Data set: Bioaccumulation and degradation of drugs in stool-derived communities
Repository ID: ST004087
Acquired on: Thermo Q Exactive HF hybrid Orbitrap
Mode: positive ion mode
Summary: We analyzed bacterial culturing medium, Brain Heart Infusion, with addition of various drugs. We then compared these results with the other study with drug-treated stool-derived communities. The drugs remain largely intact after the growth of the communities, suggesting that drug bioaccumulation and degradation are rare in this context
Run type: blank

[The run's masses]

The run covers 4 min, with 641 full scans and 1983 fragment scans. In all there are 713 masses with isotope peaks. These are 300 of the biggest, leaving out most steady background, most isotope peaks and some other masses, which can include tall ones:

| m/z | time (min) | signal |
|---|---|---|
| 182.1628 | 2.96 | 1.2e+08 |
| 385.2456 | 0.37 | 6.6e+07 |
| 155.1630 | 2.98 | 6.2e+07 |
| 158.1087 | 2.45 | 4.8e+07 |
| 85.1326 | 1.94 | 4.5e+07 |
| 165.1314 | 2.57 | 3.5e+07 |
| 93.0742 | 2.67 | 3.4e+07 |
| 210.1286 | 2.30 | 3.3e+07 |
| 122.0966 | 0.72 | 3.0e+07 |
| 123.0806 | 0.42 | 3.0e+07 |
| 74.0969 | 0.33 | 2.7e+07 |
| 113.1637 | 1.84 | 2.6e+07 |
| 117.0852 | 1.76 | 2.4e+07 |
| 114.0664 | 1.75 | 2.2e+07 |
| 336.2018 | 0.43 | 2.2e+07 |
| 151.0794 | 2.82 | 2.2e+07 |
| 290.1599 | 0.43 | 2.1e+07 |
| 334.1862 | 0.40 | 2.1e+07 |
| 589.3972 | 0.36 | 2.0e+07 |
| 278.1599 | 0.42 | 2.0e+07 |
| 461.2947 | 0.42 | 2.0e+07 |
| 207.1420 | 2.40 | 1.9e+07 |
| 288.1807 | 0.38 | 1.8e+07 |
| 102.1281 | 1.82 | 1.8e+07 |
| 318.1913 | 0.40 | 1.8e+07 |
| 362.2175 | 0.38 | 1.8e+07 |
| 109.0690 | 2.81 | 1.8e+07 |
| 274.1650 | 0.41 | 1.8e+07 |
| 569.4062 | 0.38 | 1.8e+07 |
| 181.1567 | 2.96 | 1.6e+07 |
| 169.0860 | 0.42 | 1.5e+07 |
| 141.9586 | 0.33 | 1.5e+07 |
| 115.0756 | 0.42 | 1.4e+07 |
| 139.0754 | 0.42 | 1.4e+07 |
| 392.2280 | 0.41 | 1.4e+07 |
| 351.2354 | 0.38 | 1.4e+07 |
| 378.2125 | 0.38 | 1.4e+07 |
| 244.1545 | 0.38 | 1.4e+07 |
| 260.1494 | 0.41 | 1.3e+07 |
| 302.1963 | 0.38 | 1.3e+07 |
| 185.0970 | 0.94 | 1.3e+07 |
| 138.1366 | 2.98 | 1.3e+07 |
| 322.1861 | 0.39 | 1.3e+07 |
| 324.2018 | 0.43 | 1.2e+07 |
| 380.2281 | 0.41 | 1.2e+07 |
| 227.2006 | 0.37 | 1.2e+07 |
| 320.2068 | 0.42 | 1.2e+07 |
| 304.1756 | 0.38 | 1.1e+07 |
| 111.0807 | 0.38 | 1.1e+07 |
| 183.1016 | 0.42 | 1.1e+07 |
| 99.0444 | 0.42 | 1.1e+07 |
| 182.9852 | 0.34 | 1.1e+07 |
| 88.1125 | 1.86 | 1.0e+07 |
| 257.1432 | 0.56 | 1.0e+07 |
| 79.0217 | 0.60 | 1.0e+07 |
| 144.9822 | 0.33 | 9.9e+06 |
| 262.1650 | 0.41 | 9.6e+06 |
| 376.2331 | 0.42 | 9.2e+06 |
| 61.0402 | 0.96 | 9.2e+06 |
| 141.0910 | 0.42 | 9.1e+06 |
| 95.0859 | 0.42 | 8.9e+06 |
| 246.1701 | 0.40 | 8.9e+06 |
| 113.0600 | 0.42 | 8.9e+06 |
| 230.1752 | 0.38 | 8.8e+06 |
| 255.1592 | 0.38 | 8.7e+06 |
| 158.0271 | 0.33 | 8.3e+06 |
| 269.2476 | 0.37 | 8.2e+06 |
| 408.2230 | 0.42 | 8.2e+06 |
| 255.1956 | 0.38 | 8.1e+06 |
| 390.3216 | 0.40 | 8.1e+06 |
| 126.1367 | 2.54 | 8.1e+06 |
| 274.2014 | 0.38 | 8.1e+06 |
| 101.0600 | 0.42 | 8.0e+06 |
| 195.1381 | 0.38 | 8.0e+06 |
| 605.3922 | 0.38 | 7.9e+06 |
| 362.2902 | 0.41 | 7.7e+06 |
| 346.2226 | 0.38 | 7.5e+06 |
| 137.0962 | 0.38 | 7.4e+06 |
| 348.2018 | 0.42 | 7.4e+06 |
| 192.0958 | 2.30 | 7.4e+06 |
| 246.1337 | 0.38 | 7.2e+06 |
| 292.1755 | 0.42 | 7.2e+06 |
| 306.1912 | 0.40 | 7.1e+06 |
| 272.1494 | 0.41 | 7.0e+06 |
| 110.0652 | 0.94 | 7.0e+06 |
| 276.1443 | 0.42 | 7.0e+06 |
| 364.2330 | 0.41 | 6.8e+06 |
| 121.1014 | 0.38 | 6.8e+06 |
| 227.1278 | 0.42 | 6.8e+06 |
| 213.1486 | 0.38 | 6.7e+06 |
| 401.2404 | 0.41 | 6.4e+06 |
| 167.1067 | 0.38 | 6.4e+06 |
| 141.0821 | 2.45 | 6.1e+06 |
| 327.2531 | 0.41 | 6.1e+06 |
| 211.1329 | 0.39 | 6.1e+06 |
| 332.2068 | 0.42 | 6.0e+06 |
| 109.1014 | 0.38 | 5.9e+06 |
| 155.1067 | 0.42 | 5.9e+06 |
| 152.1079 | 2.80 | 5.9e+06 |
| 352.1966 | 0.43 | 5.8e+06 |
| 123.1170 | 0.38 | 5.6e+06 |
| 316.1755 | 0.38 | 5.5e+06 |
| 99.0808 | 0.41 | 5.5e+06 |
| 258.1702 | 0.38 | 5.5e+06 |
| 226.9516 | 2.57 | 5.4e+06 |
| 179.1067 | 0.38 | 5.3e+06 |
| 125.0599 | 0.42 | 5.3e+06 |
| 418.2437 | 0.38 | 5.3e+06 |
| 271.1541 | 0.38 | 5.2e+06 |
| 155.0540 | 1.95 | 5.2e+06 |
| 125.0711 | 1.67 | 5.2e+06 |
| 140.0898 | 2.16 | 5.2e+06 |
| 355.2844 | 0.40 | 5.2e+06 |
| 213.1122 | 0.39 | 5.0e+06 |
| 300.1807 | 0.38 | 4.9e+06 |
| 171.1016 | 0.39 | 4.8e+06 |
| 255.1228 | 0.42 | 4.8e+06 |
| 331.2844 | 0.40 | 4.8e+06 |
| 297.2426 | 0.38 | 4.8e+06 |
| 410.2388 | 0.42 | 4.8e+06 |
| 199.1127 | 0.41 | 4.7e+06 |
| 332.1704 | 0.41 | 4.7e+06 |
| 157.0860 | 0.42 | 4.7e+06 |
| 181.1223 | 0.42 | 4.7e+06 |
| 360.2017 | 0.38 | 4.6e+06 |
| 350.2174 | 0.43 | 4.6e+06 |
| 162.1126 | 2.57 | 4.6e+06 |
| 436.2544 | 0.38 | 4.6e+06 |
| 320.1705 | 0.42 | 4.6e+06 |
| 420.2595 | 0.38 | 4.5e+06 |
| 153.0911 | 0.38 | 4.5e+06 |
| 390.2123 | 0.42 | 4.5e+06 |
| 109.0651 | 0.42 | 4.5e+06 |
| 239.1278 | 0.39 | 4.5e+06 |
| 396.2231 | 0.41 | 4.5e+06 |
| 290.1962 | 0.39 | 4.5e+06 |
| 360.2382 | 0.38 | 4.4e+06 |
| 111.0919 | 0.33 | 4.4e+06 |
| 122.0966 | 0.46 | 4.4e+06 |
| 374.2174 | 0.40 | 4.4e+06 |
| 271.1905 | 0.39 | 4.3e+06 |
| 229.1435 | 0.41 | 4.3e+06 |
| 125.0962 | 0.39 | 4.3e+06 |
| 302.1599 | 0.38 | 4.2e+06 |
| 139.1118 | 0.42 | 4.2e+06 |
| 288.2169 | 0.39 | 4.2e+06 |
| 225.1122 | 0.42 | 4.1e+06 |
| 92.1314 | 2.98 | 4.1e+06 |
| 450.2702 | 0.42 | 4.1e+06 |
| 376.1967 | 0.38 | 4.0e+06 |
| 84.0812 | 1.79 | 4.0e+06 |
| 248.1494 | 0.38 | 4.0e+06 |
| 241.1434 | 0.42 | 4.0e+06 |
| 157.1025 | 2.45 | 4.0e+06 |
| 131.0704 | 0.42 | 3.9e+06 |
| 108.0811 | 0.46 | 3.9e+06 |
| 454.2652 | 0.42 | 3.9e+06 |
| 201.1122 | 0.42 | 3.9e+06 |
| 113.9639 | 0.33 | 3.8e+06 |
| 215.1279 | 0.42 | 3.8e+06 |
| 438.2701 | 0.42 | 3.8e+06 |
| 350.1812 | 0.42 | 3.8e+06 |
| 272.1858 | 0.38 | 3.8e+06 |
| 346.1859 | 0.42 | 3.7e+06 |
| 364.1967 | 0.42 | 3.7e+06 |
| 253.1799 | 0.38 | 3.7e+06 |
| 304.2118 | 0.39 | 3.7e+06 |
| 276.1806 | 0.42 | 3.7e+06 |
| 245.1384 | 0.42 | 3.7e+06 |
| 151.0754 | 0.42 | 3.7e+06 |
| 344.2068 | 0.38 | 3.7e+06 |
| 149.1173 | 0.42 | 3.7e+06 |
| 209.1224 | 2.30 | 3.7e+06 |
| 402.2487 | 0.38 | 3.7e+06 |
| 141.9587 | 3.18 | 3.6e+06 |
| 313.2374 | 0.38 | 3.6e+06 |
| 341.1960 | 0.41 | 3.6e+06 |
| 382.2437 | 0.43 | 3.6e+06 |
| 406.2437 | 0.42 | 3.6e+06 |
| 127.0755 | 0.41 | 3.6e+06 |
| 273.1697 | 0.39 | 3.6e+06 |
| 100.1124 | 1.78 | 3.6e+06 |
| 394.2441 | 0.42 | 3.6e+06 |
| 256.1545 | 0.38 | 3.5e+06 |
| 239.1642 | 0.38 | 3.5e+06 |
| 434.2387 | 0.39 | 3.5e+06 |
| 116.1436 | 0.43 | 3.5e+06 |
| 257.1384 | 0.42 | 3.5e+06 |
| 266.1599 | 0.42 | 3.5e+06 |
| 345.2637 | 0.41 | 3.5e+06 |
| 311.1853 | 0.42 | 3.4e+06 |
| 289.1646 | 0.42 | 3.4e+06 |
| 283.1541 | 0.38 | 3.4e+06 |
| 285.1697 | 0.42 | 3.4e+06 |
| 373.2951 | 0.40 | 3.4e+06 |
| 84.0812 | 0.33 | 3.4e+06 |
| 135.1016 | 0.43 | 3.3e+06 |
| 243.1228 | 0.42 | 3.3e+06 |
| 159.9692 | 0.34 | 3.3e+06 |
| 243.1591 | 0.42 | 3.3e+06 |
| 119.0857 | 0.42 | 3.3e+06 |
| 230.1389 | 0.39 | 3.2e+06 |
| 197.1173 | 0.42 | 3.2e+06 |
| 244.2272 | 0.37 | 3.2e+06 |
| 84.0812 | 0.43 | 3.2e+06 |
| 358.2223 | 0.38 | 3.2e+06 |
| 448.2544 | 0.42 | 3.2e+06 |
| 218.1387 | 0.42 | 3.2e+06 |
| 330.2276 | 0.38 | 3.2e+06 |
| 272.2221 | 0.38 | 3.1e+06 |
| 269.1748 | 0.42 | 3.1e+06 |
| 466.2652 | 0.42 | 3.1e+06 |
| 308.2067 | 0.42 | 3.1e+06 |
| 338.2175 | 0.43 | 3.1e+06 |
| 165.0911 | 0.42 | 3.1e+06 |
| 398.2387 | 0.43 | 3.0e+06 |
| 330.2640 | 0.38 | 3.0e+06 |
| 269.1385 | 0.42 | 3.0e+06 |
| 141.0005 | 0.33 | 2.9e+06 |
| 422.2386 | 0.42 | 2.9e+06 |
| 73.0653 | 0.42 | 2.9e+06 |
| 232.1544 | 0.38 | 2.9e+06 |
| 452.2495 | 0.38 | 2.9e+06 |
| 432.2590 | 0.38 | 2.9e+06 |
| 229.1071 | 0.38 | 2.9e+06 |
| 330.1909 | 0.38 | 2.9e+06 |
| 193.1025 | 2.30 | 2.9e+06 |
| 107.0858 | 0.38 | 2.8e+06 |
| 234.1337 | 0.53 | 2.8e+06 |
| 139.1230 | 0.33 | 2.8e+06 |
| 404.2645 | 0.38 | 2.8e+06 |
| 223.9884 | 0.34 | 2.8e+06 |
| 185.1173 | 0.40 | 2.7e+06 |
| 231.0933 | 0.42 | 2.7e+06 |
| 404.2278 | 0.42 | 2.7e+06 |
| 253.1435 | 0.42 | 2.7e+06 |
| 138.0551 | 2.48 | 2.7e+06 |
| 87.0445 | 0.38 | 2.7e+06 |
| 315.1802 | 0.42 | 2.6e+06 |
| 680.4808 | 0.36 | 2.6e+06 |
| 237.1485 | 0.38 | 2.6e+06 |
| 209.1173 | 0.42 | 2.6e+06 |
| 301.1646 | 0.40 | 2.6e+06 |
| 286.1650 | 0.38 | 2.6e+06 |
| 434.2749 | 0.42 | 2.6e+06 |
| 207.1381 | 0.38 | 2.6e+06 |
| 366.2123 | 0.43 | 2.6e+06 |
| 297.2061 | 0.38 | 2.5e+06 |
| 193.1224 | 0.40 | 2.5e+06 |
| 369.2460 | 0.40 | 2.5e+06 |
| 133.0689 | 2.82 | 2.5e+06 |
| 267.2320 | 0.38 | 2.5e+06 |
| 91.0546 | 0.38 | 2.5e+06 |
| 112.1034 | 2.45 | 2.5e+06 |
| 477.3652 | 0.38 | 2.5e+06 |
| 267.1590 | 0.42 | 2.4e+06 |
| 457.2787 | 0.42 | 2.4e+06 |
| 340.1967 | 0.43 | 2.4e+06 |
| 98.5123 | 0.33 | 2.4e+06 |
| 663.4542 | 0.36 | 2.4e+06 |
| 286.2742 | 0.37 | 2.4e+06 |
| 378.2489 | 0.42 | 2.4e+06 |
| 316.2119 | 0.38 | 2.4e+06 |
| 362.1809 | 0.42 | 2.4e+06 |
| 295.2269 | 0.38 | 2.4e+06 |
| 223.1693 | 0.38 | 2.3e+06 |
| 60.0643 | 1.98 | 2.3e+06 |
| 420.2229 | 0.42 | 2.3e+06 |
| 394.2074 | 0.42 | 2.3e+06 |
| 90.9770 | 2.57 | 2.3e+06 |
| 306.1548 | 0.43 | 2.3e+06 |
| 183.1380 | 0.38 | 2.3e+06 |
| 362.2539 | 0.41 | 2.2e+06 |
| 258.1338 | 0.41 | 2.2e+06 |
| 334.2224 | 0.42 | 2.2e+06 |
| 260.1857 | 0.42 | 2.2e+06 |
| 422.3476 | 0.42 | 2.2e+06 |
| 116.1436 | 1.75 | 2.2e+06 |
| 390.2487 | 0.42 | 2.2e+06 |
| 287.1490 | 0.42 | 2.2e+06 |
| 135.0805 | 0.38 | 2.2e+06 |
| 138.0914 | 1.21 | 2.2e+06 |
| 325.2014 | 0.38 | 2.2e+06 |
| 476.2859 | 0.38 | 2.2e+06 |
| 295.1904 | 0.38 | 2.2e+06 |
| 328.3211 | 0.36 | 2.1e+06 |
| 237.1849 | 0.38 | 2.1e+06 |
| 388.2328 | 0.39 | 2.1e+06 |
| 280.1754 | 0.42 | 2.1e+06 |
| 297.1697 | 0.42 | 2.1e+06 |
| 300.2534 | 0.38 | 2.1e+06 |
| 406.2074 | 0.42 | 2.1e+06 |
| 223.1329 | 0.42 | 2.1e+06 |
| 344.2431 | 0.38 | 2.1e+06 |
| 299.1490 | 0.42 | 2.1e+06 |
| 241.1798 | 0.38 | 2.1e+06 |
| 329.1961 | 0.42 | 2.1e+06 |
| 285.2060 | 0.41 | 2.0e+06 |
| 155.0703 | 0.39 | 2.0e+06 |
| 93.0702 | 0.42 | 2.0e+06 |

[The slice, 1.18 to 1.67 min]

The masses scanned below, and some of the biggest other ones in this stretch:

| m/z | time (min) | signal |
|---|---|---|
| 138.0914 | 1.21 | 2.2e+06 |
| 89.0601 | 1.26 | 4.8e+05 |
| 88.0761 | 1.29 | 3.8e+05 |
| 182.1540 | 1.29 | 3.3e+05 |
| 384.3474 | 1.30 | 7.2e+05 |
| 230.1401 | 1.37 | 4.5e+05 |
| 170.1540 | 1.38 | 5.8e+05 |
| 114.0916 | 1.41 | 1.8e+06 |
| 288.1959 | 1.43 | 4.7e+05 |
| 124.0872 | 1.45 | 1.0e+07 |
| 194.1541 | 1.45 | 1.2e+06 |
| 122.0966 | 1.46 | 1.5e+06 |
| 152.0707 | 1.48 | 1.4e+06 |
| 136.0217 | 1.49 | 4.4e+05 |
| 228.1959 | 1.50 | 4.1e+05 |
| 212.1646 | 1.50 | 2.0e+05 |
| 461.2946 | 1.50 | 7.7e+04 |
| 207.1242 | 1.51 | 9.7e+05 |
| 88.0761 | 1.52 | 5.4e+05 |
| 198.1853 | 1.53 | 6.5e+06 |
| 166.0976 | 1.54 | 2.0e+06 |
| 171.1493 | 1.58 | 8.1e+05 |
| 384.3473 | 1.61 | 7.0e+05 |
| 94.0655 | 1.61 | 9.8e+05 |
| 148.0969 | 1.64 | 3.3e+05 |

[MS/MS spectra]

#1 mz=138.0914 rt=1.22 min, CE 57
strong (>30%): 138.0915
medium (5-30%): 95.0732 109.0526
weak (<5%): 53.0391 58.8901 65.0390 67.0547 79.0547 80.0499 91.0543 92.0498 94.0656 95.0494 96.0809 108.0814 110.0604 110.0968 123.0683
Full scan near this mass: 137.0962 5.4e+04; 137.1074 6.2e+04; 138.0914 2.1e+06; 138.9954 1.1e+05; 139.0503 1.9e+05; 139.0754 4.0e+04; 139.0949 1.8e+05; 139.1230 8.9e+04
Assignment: C8H12NO+; most likely C8H11NO as [M+H]+. No structure assigned. Likely class: Pyridines and derivatives.
Peaks:
- m/z 138.0915 precursor
- m/z 123.0683 C7H9NO+•
- m/z 110.0968 C7H12N+ (CO lost)
- m/z 110.0604 C6H8NO+ (C2H4 lost)
- m/z 109.0526 C6H7NO+•
- m/z 108.0814 C7H10N+ (CH2O lost)
- m/z 96.0809 C6H10N+ (C2H2O lost)
- m/z 95.0494 C6H7O+ (C2H5N lost)
- m/z 94.0656 C6H8N+ (C2H4O lost)
- m/z 92.0498 C6H6N+ (C2H6O lost)
- m/z 91.0543 C7H7+ (CH5NO lost)
- m/z 80.0499 C5H6N+ (C3H6O lost)
- m/z 79.0547 C6H7+ (C2H5NO lost)
- m/z 67.0547 C5H7+ (C3H5NO lost)
- m/z 65.0390 C5H5+ (C3H7NO lost)
- m/z 53.0391 C4H5+ (C4H7NO lost)

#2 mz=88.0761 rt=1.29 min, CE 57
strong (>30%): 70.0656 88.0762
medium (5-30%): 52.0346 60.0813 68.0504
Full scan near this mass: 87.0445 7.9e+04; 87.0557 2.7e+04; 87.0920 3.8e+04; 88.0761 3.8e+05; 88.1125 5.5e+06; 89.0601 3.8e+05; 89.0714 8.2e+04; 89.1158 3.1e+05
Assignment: C4H10NO+; most likely C4H9NO as [M+H]+. No structure assigned.
Peaks:
- m/z 88.0762 precursor
- m/z 70.0656 C4H8N+ (H2O lost)
- m/z 60.0813 C3H10N+ (CO lost)
Ranked candidates for C4H9NO [M+H]+:
- Morpholine, C1COCCN1, p=0.39
- 2-(1-Aziridinyl)ethanol, OCCN1CC1, p=0.06
- not listed, p=0.55

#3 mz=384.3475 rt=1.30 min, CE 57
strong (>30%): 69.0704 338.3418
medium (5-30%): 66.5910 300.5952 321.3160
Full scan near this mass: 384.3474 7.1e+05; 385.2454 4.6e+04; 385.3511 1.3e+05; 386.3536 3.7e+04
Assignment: Ion formula C23H46NO3+; adduct and structure open.

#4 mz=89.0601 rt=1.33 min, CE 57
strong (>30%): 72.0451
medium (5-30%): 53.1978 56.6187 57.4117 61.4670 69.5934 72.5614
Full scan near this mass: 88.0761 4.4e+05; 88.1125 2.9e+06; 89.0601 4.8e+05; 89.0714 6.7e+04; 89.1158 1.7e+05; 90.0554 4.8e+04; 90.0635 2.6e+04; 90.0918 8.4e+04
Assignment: Ion formula C4H9O2+; adduct and structure open. May be an in-source fragment. Some main peaks are unassigned, so the spectrum may be mixed.

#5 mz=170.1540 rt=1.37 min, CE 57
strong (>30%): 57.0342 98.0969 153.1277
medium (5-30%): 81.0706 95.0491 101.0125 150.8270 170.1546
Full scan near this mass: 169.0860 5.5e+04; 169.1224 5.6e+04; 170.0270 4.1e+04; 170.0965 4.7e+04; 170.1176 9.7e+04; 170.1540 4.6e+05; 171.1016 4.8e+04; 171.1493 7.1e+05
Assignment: Ion formula C10H20NO+; adduct and structure open.
Peaks:
- m/z 170.1546 precursor
- m/z 153.1277 C10H17O+ (NH3 lost)
- m/z 98.0969 C6H12N+ (C4H8O lost)
- m/z 81.0706 C6H9+ (C4H11NO lost)
- m/z 57.0342 C3H5O+

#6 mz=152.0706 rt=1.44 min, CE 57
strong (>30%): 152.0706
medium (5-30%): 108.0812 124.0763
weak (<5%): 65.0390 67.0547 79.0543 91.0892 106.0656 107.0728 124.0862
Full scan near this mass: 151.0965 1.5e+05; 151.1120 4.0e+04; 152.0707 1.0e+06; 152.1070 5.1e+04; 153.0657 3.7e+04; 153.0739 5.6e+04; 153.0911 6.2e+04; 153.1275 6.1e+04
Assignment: Ion formula C8H10NO2+; adduct and structure open. Likely class: Pyridines and derivatives.
Peaks:
- m/z 152.0706 precursor
- m/z 124.0763 C7H10NO+ (CO lost)
- m/z 108.0812 C7H10N+ (CO2 lost)
- m/z 107.0728 C7H9N+•
- m/z 106.0656 C7H8N+ (CH2O2 lost)
- m/z 79.0543 C6H7+ (C2H3NO2 lost)
- m/z 67.0547 C5H7+ (C3H3NO2 lost)
- m/z 65.0390 C5H5+ (C3H5NO2 lost)
Ranked candidates:
- 2,6-dimethylpyridine-4-carboxylic acid, Cc1cc(C(=O)O)cc(C)n1 as [M+H]+, p=0.17
- 1,5-dimethylpyridin-1-ium-3-carboxylic acid, Cc1cc(C(=O)O)c[n+](C)c1 as [M]+, p=0.05
- not listed, p=0.78

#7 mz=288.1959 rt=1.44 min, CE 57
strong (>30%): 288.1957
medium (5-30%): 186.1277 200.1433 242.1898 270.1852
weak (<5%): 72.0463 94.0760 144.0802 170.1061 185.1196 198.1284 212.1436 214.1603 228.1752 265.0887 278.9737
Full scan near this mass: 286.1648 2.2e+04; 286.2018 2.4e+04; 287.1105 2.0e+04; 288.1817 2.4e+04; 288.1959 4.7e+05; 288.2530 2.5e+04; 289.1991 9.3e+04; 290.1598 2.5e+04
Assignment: Ion formula C18H26NO2+; adduct and structure open.
Peaks:
- m/z 288.1957 precursor
- m/z 270.1852 C18H24NO+ (H2O lost)
- m/z 228.1752 C16H22N+ (C2H4O2 lost)
- m/z 214.1603 C15H20N+ (C3H6O2 lost)
- m/z 212.1436 C15H18N+ (C3H8O2 lost)
- m/z 200.1433 C14H18N+ (C4H8O2 lost)
- m/z 198.1284 C14H16N+ (C4H10O2 lost)
- m/z 186.1277 C13H16N+
- m/z 185.1196 C13H15N+•

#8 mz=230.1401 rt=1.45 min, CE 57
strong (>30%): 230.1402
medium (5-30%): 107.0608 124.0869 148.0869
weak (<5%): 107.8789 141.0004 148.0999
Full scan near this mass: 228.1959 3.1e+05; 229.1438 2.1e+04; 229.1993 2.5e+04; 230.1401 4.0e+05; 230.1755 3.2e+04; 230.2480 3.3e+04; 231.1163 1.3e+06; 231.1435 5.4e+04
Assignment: Tentative composition C12H16N5+.
Peaks:
- m/z 230.1402 precursor
- m/z 148.0999 C9H12N2+•
- m/z 148.0869 C8H10N3+ (C4H6N2 lost)
- m/z 124.0869 C6H10N3+
- m/z 107.0608 C6H7N2+

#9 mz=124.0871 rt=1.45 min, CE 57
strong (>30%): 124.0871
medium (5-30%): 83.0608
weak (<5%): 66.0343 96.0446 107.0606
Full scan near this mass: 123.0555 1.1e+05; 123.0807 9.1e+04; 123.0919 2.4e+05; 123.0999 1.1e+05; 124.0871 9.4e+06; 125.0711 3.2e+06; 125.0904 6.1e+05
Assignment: Ion formula C6H10N3+; adduct and structure open.
Peaks:
- m/z 124.0871 precursor
- m/z 107.0606 C6H7N2+ (NH3 lost)
- m/z 83.0608 C4H7N2+ (C2H3N lost)
- m/z 66.0343 C4H4N+ (C2H6N2 lost)

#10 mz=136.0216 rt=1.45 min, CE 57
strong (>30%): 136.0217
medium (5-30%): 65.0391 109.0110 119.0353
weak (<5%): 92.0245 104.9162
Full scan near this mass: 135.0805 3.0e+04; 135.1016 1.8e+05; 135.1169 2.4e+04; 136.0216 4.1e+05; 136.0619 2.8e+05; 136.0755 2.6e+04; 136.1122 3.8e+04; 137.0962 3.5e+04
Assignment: Ion formula C7H6NS+; adduct and structure open. Likely class: Benzothiazoles.
Peaks:
- m/z 136.0217 precursor
- m/z 109.0110 C6H5S+ (HCN lost)
- m/z 65.0391 C5H5+ (C2HNS lost)

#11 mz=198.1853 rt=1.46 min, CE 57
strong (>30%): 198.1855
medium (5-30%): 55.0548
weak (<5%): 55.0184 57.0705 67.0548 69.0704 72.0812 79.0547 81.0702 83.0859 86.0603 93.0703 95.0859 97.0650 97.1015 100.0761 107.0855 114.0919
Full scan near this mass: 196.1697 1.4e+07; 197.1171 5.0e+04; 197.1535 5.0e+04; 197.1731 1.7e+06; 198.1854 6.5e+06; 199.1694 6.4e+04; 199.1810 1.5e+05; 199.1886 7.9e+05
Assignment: [M+H]+, C12H23NO, O=C1CCCCCCCCCCCN1, Azacyclotridecan-2-one [level 2] The isomer N-Octyl-2-pyrrolidone (CCCCCCCCN1CCCC1=O) fits about as well.
Peaks:
- m/z 198.1855 precursor
- m/z 114.0919 C6H12NO+ (C6H12 lost)
- m/z 107.0855 C8H11+
- m/z 100.0761 C5H10NO+ (C7H14 lost)
- m/z 97.1015 C7H13+
- m/z 97.0650 C6H9O+
- m/z 95.0859 C7H11+
- m/z 93.0703 C7H9+
- m/z 86.0603 C4H8NO+
- m/z 83.0859 C6H11+
- m/z 81.0702 C6H9+
- m/z 79.0547 C6H7+
- m/z 72.0812 C4H10N+
- m/z 69.0704 C5H9+
- m/z 67.0548 C5H7+
- m/z 57.0705 C4H9+
- m/z 55.0548 C4H7+

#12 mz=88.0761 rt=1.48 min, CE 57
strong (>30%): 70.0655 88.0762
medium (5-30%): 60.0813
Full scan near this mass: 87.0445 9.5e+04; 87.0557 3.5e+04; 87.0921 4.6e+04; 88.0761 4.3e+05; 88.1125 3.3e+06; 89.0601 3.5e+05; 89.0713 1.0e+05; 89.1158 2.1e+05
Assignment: C4H10NO+; most likely C4H9NO as [M+H]+. No structure assigned.
Peaks:
- m/z 88.0762 precursor
- m/z 70.0655 C4H8N+ (H2O lost)
- m/z 60.0813 C3H10N+ (CO lost)
Ranked candidates for C4H9NO [M+H]+:
- Isobutyramide, CC(C)C(N)=O, p=0.08
- 2-(1-Aziridinyl)ethanol, OCCN1CC1, p=0.05
- pyrrolidin-3-ol, OC1CCNC1, p=0.03
- not listed, p=0.84

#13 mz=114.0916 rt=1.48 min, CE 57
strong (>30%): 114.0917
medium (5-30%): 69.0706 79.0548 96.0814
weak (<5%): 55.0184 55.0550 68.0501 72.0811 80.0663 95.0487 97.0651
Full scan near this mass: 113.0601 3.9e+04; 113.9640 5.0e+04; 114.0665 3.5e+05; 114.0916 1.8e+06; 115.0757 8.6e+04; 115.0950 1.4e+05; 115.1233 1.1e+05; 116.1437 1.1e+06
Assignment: Ion formula C6H12NO+; adduct and structure open.
Peaks:
- m/z 114.0917 precursor
- m/z 97.0651 C6H9O+ (NH3 lost)
- m/z 96.0814 C6H10N+ (H2O lost)
- m/z 79.0548 C6H7+ (H2O + NH3 lost)
- m/z 72.0811 C4H10N+ (C2H2O lost)
- m/z 69.0706 C5H9+ (CH3NO lost)
- m/z 68.0501 C4H6N+ (C2H6O lost)
- m/z 55.0550 C4H7+ (C2H5NO lost)
- m/z 55.0184 C3H3O+ (C3H9N lost)

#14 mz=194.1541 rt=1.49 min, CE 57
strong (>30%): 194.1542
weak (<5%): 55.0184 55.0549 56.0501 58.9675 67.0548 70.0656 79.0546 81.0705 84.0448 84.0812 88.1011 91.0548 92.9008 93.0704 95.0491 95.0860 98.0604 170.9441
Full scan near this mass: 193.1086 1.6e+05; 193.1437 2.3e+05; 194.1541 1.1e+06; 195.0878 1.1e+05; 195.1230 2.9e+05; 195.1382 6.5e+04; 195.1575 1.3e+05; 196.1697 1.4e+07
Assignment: C12H20NO+; most likely C12H19NO as [M+H]+. No structure assigned.
Peaks:
- m/z 194.1542 precursor
- m/z 98.0604 C5H8NO+ (C7H12 lost)
- m/z 95.0860 C7H11+ (C5H9NO lost)
- m/z 95.0491 C6H7O+ (C6H13N lost)
- m/z 93.0704 C7H9+
- m/z 91.0548 C7H7+
- m/z 84.0812 C5H10N+
- m/z 84.0448 C4H6NO+
- m/z 81.0705 C6H9+
- m/z 79.0546 C6H7+
- m/z 70.0656 C4H8N+
- m/z 67.0548 C5H7+
- m/z 56.0501 C3H6N+
- m/z 55.0549 C4H7+
- m/z 55.0184 C3H3O+
Ranked candidates for C12H19NO [M+H]+:
- 1-azatricyclo[7.3.1.05,13]tridecan-2-one, O=C1CCC2CCCC3CCCN1C32, p=0.15
- 4-methyl-9-azatricyclo[7.3.0.03,5]dodecan-8-one, CC1C2CCC(=O)N3CCCC3CC12, p=0.06
- C=CCC1CCCC(=O)N2CCCC12, p=0.05
- not listed, p=0.74

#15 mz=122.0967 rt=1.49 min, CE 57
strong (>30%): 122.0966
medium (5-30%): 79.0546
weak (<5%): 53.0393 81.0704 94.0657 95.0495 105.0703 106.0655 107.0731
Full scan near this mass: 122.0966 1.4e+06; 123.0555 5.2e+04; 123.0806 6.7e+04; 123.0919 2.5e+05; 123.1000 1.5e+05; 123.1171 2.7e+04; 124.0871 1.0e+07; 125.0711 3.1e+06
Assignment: C8H12N+; most likely C8H11N as [M+H]+. No structure assigned.
Peaks:
- m/z 122.0966 precursor
- m/z 107.0731 C7H9N+•
- m/z 106.0655 C7H8N+ (CH4 lost)
- m/z 105.0703 C8H9+ (NH3 lost)
- m/z 94.0657 C6H8N+ (C2H4 lost)
- m/z 81.0704 C6H9+ (C2H3N lost)
- m/z 79.0546 C6H7+ (C2H5N lost)
- m/z 53.0393 C4H5+ (C4H7N lost)
Ranked candidates for C8H11N [M+H]+:
- 2,4,6-Trimethylpyridine, Cc1cc(C)nc(C)c1, p=0.35
- 3,5-Xylidine, Cc1cc(C)cc(N)c1, p=0.04
- 2,3,6-trimethylpyridine, Cc1ccc(C)c(C)n1, p=0.03
- not listed, p=0.58

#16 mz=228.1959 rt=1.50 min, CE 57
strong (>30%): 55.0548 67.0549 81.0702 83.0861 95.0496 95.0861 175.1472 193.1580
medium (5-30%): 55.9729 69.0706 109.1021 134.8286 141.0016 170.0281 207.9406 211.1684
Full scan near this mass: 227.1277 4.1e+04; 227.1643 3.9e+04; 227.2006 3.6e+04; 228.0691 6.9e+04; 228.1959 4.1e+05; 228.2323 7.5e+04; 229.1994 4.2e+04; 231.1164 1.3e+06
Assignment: Ion formula C13H26NO2+; adduct and structure open.
Peaks:
- m/z 109.1021 C8H13+
- m/z 95.0861 C7H11+
- m/z 95.0496 C6H7O+
- m/z 83.0861 C6H11+
- m/z 81.0702 C6H9+
- m/z 69.0706 C5H9+
- m/z 67.0549 C5H7+
- m/z 55.0548 C4H7+

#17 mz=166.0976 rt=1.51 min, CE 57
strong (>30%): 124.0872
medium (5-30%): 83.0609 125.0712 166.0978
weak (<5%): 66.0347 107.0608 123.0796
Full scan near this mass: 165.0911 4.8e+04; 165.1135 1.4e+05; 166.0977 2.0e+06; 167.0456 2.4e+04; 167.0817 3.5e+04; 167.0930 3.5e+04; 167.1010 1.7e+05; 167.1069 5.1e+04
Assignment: C8H12N3O+; most likely C8H11N3O as [M+H]+. No structure assigned. Likely class: Organonitrogen compounds.
Peaks:
- m/z 166.0978 precursor
- m/z 125.0712 C6H9N2O+ (C2H3N lost)
- m/z 124.0872 C6H10N3+ (C2H2O lost)
- m/z 83.0609 C4H7N2+ (C4H5NO lost)

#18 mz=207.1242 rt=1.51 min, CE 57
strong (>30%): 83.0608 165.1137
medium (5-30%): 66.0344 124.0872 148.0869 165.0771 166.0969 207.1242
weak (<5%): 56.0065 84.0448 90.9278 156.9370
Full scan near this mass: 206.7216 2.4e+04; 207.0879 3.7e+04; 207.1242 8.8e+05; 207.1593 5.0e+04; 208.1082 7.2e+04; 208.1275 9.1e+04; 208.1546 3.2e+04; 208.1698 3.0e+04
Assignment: Ion formula C10H15N4O+; adduct and structure open.
Peaks:
- m/z 207.1242 precursor
- m/z 165.1137 C8H13N4+ (C2H2O lost)
- m/z 165.0771 C7H9N4O+ (C3H6 lost)
- m/z 148.0869 C8H10N3+ (C2H5NO lost)
- m/z 124.0872 C6H10N3+ (C4H5NO lost)
- m/z 84.0448 C4H6NO+
- m/z 83.0608 C4H7N2+
- m/z 66.0344 C4H4N+

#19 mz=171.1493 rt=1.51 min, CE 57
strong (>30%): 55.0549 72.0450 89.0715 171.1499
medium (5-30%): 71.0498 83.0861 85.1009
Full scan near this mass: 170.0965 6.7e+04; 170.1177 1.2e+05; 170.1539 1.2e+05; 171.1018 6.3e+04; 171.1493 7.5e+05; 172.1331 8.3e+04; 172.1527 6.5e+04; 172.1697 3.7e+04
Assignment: C9H19N2O+; most likely C9H18N2O as [M+H]+. No structure assigned.
Peaks:
- m/z 171.1499 precursor
- m/z 89.0715 C3H9N2O+ (C6H10 lost)
- m/z 85.1009 C6H13+ (C3H6N2O lost)
- m/z 83.0861 C6H11+ (C3H8N2O lost)
- m/z 72.0450 C3H6NO+ (C6H13N lost)
- m/z 71.0498 C4H7O+
- m/z 55.0549 C4H7+
Ranked candidates for C9H18N2O [M+H]+:
- 3-Cyclohexyl-1,1-dimethylurea, CN(C)C(=O)NC1CCCCC1, p=0.28
- not listed, p=0.72

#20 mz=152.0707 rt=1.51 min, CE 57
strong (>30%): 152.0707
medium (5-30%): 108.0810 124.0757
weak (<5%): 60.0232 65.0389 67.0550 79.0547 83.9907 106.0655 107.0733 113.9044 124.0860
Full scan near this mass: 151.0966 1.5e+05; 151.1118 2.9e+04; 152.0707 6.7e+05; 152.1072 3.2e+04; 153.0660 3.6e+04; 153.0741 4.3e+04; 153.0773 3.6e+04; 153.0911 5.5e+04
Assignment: Ion formula C8H10NO2+; adduct and structure open. Likely class: Pyridines and derivatives.
Peaks:
- m/z 152.0707 precursor
- m/z 124.0757 C7H10NO+ (CO lost)
- m/z 108.0810 C7H10N+ (CO2 lost)
- m/z 107.0733 C7H9N+•
- m/z 106.0655 C7H8N+ (CH2O2 lost)
- m/z 79.0547 C6H7+ (C2H3NO2 lost)
- m/z 67.0550 C5H7+ (C3H3NO2 lost)
- m/z 65.0389 C5H5+ (C3H5NO2 lost)

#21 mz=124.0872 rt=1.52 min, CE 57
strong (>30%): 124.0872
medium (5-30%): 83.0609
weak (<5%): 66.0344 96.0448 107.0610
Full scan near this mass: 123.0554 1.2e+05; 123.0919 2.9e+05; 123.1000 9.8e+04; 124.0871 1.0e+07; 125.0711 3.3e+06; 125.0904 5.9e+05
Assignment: Ion formula C6H10N3+; adduct and structure open.
Peaks:
- m/z 124.0872 precursor
- m/z 107.0610 C6H7N2+ (NH3 lost)
- m/z 83.0609 C4H7N2+ (C2H3N lost)
- m/z 66.0344 C4H4N+ (C2H6N2 lost)

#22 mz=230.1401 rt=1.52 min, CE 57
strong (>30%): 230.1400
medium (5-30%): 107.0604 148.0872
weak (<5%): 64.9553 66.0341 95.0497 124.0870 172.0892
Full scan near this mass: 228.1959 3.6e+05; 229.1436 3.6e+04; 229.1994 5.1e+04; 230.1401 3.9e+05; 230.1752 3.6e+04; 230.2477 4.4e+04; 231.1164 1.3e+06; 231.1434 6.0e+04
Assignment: Tentative composition C12H16N5+.
Peaks:
- m/z 230.1400 precursor
- m/z 148.0872 C8H10N3+ (C4H6N2 lost)
- m/z 124.0870 C6H10N3+
- m/z 107.0604 C6H7N2+
- m/z 66.0341 C4H4N+

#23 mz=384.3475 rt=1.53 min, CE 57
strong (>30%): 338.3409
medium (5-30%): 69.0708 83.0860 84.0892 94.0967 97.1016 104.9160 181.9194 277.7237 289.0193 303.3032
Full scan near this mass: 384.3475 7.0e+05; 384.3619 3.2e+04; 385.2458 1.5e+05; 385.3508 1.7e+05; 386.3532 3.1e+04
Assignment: Ion formula C23H46NO3+; adduct and structure open.

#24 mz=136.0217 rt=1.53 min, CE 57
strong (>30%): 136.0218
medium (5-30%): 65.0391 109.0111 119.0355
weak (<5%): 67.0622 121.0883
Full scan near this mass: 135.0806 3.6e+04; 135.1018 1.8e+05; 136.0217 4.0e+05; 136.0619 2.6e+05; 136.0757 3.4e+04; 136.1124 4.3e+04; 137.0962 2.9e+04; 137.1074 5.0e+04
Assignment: Ion formula C7H6NS+; adduct and structure open. Likely class: Benzothiazoles.
Peaks:
- m/z 136.0218 precursor
- m/z 109.0111 C6H5S+ (HCN lost)
- m/z 65.0391 C5H5+ (C2HNS lost)

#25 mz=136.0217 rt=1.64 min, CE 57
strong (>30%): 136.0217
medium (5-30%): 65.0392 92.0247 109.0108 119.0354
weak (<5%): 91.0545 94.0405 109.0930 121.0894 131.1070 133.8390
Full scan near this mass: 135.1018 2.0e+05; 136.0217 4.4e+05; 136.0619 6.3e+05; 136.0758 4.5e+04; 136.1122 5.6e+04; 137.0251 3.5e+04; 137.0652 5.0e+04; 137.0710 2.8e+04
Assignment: Tentative composition C7H6NS+. The spectrum may be mixed.

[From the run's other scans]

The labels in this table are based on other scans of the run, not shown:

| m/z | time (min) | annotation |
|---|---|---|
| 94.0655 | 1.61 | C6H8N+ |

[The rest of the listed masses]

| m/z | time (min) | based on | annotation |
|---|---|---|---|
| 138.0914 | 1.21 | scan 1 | probably C8H11NO [M+H]+ |
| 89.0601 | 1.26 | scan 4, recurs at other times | probably C4H9O2+ (the spectrum may be mixed) (perhaps background, or a peak's tail) |
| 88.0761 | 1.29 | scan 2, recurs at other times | probably C4H9NO [M+H]+ (perhaps background, or a peak's tail) |
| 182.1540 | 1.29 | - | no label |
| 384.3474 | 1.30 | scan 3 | probably C23H46NO3+ |
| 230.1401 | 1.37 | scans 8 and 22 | tentatively C12H16N5+ |
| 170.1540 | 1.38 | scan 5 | C10H20NO+ |
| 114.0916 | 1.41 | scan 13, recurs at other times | C6H12NO+ (perhaps background, or a peak's tail) |
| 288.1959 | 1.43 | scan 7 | C18H26NO2+ |
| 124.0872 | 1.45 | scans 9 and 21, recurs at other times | C6H10N3+ (perhaps background, or a peak's tail) |
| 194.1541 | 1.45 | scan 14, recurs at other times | probably C12H19NO [M+H]+ (perhaps background, or a peak's tail) |
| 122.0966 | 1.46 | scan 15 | probably C8H11N [M+H]+ |
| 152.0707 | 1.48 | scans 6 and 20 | C8H10NO2+ |
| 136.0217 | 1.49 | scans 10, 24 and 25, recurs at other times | C7H6NS+ (perhaps background, or a peak's tail) |
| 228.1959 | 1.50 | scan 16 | C13H26NO2+ |
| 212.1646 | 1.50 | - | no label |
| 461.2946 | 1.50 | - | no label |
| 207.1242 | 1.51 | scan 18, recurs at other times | C10H15N4O+ (perhaps background, or a peak's tail) |
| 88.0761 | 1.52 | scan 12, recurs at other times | probably C4H9NO [M+H]+ (perhaps background, or a peak's tail) |
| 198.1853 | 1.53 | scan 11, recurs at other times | putatively Azacyclotridecan-2-one or an isomer, C12H23NO [M+H]+, usually a lab contaminant (perhaps background, or a peak's tail) |
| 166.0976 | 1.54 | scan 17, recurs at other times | probably C8H11N3O [M+H]+ (perhaps background, or a peak's tail) |
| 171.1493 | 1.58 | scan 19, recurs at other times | probably C9H18N2O [M+H]+ (perhaps background, or a peak's tail) |
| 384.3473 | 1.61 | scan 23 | probably C23H46NO3+ |
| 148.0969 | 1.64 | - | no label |